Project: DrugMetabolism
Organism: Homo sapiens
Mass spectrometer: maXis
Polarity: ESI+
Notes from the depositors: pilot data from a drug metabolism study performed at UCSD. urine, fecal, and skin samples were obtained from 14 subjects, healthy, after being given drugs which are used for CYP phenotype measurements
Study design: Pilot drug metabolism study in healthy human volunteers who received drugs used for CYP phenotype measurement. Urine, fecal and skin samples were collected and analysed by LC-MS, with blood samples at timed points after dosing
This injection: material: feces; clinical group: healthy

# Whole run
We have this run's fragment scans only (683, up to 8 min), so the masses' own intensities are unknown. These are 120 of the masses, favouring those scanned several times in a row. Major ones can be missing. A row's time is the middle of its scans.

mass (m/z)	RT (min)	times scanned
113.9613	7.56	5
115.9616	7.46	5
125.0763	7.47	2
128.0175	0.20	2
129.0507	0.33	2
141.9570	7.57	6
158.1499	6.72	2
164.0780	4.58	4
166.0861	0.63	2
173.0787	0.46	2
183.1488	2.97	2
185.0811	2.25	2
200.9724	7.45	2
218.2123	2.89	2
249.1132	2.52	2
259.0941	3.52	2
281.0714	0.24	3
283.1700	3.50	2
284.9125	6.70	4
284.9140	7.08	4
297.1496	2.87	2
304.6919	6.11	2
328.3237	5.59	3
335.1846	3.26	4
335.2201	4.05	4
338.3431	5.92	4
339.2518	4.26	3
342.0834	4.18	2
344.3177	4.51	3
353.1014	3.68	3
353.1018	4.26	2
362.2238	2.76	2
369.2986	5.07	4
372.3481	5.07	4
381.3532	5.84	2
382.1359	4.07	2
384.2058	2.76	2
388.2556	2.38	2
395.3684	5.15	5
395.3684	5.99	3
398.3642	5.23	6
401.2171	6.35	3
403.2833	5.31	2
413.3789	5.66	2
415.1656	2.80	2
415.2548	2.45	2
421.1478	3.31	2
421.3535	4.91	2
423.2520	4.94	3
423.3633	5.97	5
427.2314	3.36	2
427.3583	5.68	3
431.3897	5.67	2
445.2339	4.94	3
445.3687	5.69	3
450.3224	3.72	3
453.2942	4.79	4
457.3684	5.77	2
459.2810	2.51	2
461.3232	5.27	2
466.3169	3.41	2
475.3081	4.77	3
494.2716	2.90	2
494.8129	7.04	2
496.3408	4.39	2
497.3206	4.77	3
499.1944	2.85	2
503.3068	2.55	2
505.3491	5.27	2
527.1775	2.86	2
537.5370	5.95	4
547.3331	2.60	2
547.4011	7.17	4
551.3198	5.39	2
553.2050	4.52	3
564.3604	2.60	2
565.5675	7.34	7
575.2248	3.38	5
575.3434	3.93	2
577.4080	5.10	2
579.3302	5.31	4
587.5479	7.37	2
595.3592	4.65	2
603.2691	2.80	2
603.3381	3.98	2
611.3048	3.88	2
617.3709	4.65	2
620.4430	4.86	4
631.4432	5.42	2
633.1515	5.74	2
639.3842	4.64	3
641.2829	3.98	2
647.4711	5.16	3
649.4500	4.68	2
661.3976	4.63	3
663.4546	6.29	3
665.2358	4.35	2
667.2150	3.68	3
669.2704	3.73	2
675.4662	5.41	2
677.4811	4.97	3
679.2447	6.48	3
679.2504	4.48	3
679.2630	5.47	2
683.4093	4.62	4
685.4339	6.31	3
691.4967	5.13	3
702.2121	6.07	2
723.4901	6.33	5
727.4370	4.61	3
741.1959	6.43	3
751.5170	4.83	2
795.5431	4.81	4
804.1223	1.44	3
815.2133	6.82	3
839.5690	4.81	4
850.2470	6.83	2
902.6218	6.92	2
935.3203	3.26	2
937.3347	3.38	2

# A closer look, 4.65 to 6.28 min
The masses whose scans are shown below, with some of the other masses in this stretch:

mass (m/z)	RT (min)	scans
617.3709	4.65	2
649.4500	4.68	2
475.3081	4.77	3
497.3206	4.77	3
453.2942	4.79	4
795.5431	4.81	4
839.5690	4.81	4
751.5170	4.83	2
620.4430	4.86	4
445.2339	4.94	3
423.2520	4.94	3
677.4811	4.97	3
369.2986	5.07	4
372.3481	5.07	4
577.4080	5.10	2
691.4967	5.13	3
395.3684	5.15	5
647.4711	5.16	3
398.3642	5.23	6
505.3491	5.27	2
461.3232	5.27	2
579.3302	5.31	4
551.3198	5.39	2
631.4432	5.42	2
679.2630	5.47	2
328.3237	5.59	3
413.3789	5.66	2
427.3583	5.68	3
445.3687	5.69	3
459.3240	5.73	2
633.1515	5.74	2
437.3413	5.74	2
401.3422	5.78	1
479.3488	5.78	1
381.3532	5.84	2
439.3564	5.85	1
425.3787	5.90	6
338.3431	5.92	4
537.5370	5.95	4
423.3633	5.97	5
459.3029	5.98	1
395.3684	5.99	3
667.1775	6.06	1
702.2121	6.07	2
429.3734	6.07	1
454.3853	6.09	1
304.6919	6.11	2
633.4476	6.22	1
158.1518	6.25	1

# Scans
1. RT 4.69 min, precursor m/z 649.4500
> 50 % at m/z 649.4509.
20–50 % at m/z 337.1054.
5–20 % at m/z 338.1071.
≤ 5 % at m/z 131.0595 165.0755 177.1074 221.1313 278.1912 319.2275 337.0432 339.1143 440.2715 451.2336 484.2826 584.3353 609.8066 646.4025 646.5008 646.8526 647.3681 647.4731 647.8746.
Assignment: Tentative composition C32H66NaO11+. Another ion of the same compound would help confirm this.

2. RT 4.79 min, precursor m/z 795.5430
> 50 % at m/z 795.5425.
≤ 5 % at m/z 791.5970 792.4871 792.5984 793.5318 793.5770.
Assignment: Tentative composition C39H80NaO14+. Another ion of the same compound would help confirm this.

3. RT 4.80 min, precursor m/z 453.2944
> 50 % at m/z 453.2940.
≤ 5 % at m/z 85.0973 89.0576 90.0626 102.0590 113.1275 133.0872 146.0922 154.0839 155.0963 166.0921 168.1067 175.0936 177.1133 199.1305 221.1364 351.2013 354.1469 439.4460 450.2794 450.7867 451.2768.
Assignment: By mass alone: 89.0576 C4H9O2+. Possible markers: 89.0576 (polyethylene glycol unit). No confident formula. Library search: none.

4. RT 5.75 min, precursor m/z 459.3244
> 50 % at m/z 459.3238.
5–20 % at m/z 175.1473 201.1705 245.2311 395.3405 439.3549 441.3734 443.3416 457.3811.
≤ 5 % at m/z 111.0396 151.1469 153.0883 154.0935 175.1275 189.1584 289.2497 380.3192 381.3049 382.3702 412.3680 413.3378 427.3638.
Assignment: Tentative composition C30H44NaO2+. Another ion of the same compound would help confirm this.

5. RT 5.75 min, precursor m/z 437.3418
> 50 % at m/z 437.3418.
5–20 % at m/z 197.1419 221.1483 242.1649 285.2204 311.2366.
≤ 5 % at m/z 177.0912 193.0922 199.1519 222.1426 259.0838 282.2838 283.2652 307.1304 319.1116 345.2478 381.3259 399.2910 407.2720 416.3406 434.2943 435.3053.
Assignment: Tentative composition C30H45O2+. This scan alone may not settle the call.

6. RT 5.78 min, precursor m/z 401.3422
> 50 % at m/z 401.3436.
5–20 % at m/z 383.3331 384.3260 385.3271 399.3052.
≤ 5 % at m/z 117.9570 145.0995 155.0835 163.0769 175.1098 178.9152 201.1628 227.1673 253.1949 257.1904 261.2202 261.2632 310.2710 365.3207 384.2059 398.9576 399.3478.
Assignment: Tentative composition C27H45O2+.

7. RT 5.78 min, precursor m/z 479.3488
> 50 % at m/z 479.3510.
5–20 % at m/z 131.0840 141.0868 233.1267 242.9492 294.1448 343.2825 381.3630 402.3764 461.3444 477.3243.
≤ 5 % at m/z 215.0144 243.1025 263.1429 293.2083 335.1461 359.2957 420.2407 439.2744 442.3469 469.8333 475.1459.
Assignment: The ion is C30H48NaO3+. Another ion of the same compound would help confirm this.

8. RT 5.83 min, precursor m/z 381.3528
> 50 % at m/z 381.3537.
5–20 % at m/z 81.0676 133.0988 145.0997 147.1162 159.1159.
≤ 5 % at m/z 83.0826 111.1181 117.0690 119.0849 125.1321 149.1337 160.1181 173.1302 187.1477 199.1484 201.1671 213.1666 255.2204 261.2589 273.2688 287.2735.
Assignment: Tentative composition C28H45+.
Peak formulas, by exact mass:
- 381.3537 C28H45+ precursor
- 287.2735 C21H35+ loss of C7H10
- 261.2589 C19H33+ loss of C9H12
- 199.1484 C15H19+ loss of C13H26
- 187.1477 C14H19+ loss of C14H26
- 173.1302 C13H17+
- 159.1159 C12H15+
- 147.1162 C11H15+
- 145.0997 C11H13+
- 125.1321 C9H17+
- 119.0849 C9H11+
- 117.0690 C9H9+

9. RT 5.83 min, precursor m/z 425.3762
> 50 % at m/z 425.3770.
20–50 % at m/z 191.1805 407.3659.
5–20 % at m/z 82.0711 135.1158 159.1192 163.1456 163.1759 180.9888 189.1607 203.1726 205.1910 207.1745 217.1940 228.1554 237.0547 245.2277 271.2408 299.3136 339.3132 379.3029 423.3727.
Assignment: The ion is C30H49O+.

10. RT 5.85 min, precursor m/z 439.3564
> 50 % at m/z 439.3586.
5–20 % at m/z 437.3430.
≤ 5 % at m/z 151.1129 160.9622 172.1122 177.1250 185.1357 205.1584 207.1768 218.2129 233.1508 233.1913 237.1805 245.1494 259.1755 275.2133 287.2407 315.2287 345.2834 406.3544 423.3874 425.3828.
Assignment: Tentative composition C30H47O2+.

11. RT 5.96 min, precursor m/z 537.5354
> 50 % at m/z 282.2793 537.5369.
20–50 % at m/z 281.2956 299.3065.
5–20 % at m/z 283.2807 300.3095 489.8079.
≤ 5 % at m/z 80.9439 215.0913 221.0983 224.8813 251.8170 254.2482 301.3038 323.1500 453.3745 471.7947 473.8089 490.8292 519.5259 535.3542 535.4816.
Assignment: Tentative composition C34H69N2O2+. Likely class: Fatty Acyls.
Candidates for C34H68N2O2 [M+H]+, with the chance of each:
- N-[2-(hexadecanoylamino)ethyl]hexadecanamide, CCCCCCCCCCCCCCCC(=O)NCCNC(=O)CCCCCCCCCCCCCCC (32%)
- 2-hexyl-N-[2-(2-hexyldecanoylamino)ethyl]decanamide, CCCCCCCCC(CCCCCC)C(=O)NCCNC(=O)C(CCCCCC)CCCCCCCC (4%)
- not listed (64%)
Peak formulas, by exact mass:
- 537.5369 C34H69N2O2+ precursor
- 519.5259 C34H67N2O+ loss of H2O
- 299.3065 C18H39N2O+
- 282.2793 C18H36NO+
- 281.2956 C18H37N2+
- 254.2482 C16H32NO+

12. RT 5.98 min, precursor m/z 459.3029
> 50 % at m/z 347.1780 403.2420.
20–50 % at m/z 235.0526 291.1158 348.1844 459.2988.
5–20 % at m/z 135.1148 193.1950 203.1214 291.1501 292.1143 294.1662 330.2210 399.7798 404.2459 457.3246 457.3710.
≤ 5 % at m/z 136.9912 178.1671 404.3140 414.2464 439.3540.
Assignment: [M+H]+ of C28H43O3P; best candidate, uncertain: bis(2,4-ditert-butylphenyl) hydrogen phosphite, CC(C)(C)c1ccc(OP(O)Oc2ccc(C(C)(C)C)cc2C(C)(C)C)c(C(C)(C)C)c1. Likely class: Benzene and substituted derivatives.
Candidates for C28H43O3P [M+H]+, with the chance of each:
- bis(2,4-ditert-butylphenyl) hydrogen phosphite, CC(C)(C)c1ccc(OP(O)Oc2ccc(C(C)(C)C)cc2C(C)(C)C)c(C(C)(C)C)c1 (52%)
- bis(2,6-ditert-butylphenyl) hydrogen phosphite, CC(C)(C)c1cccc(C(C)(C)C)c1OP(O)Oc1c(C(C)(C)C)cccc1C(C)(C)C (3%)
- not listed (45%)
Peak formulas, by exact mass:
- 459.2988 C28H44O3P+ precursor
- 403.2420 C24H36O3P+ loss of C4H8
- 347.1780 C20H28O3P+ loss of C8H16
- 291.1158 C16H20O3P+ loss of C12H24
- 193.1950 C14H25+
- 135.1148 C10H15+

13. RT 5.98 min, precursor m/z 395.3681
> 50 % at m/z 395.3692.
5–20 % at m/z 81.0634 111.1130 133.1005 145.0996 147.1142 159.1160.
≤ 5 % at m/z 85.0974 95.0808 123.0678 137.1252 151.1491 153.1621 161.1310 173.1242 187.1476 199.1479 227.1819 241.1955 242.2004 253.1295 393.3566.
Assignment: Tentative composition C29H47+. This scan alone may not settle the call.

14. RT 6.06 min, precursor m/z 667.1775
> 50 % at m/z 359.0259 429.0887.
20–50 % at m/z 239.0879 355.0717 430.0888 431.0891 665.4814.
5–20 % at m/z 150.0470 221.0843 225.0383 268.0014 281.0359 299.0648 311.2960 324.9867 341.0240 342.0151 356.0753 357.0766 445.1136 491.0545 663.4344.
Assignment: Reads as siloxane background ion. This scan alone may not settle the call.

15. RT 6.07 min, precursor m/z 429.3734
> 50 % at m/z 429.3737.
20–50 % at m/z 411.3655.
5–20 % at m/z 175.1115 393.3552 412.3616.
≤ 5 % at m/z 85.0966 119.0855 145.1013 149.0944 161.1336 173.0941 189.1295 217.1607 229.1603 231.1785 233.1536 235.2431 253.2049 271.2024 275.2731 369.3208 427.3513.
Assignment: Tentative composition C29H49O2+.

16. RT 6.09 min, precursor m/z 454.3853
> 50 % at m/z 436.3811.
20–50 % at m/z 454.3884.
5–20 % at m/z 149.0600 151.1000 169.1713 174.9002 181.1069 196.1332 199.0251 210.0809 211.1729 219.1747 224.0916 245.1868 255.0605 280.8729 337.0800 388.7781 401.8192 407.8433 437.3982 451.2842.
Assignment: Tentative composition C27H52NO4+. This scan alone may not settle the call.
Peak formulas, by exact mass:
- 454.3884 C27H52NO4+ precursor
- 436.3811 C27H50NO3+ loss of H2O
- 245.1868 C17H25O+
- 219.1747 C15H23O+
- 196.1332 C11H18NO2+
- 149.0600 C9H9O2+

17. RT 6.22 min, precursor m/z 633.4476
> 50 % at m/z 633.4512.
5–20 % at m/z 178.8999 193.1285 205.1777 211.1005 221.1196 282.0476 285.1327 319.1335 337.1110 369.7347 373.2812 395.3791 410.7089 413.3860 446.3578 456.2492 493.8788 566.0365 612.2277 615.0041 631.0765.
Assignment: Tentative composition C39H62NaO5+. Another ion of the same compound would help confirm this.

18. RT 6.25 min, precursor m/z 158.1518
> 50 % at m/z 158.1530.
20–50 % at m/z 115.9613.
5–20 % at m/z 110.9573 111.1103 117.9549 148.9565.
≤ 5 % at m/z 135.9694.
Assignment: Reads as inorganic or metal-containing ion. This scan alone may not settle the call.

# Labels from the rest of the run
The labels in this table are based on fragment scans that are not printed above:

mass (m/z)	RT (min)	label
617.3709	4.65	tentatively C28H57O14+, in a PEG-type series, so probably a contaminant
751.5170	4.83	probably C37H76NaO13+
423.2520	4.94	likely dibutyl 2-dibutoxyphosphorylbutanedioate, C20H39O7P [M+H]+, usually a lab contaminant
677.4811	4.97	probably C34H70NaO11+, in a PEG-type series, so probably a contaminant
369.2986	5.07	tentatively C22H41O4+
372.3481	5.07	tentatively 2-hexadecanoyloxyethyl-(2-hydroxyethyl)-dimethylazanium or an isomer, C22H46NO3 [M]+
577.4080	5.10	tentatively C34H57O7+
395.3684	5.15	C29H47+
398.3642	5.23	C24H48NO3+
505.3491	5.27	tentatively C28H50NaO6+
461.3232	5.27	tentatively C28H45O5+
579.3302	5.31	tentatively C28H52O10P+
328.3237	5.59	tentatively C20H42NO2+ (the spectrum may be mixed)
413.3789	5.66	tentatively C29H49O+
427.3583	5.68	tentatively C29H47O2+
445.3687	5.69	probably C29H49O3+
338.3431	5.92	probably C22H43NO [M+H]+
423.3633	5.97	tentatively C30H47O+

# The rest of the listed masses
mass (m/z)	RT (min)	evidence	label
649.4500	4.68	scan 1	tentatively C32H66NaO11+
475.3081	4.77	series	probably a PEG-type polymer or detergent, in a series 44.026 Da apart in neutral mass
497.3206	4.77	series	probably a PEG-type polymer or detergent, in a series 44.026 Da apart in neutral mass
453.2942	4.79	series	probably a PEG-type polymer or detergent, in a series 44.026 Da apart in neutral mass
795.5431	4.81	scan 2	tentatively C39H80NaO14+
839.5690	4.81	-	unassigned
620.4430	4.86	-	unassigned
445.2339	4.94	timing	probably [M+Na]+ of the molecule that gives 423.2520 (likely dibutyl 2-dibutoxyphosphorylbutanedioate), usually a lab contaminant
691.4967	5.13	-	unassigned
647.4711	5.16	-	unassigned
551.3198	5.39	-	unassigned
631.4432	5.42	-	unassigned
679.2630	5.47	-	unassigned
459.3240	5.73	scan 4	tentatively C30H44NaO2+
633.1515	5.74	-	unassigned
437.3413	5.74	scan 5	tentatively C30H45O2+
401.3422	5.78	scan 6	tentatively C27H45O2+
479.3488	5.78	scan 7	probably C30H48NaO3+
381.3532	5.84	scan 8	tentatively C28H45+
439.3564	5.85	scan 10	tentatively C30H47O2+
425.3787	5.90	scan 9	probably C30H49O+
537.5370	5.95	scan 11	tentatively C34H69N2O2+
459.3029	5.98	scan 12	tentatively bis(2,4-ditert-butylphenyl) hydrogen phosphite, C28H43O3P [M+H]+, usually a lab contaminant
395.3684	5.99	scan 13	tentatively C29H47+
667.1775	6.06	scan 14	probably a siloxane background ion
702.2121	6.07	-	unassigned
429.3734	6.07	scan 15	tentatively C29H49O2+
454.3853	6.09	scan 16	tentatively C27H52NO4+
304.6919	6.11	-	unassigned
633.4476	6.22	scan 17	tentatively C39H62NaO5+
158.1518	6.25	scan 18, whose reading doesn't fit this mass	unassigned

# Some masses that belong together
- At 4.94 min, 2 masses probably come from one molecule, likely dibutyl 2-dibutoxyphosphorylbutanedioate (C20H39O7P), usually a lab contaminant: 423.2520 [M+H]+ and 445.2339 [M+Na]+.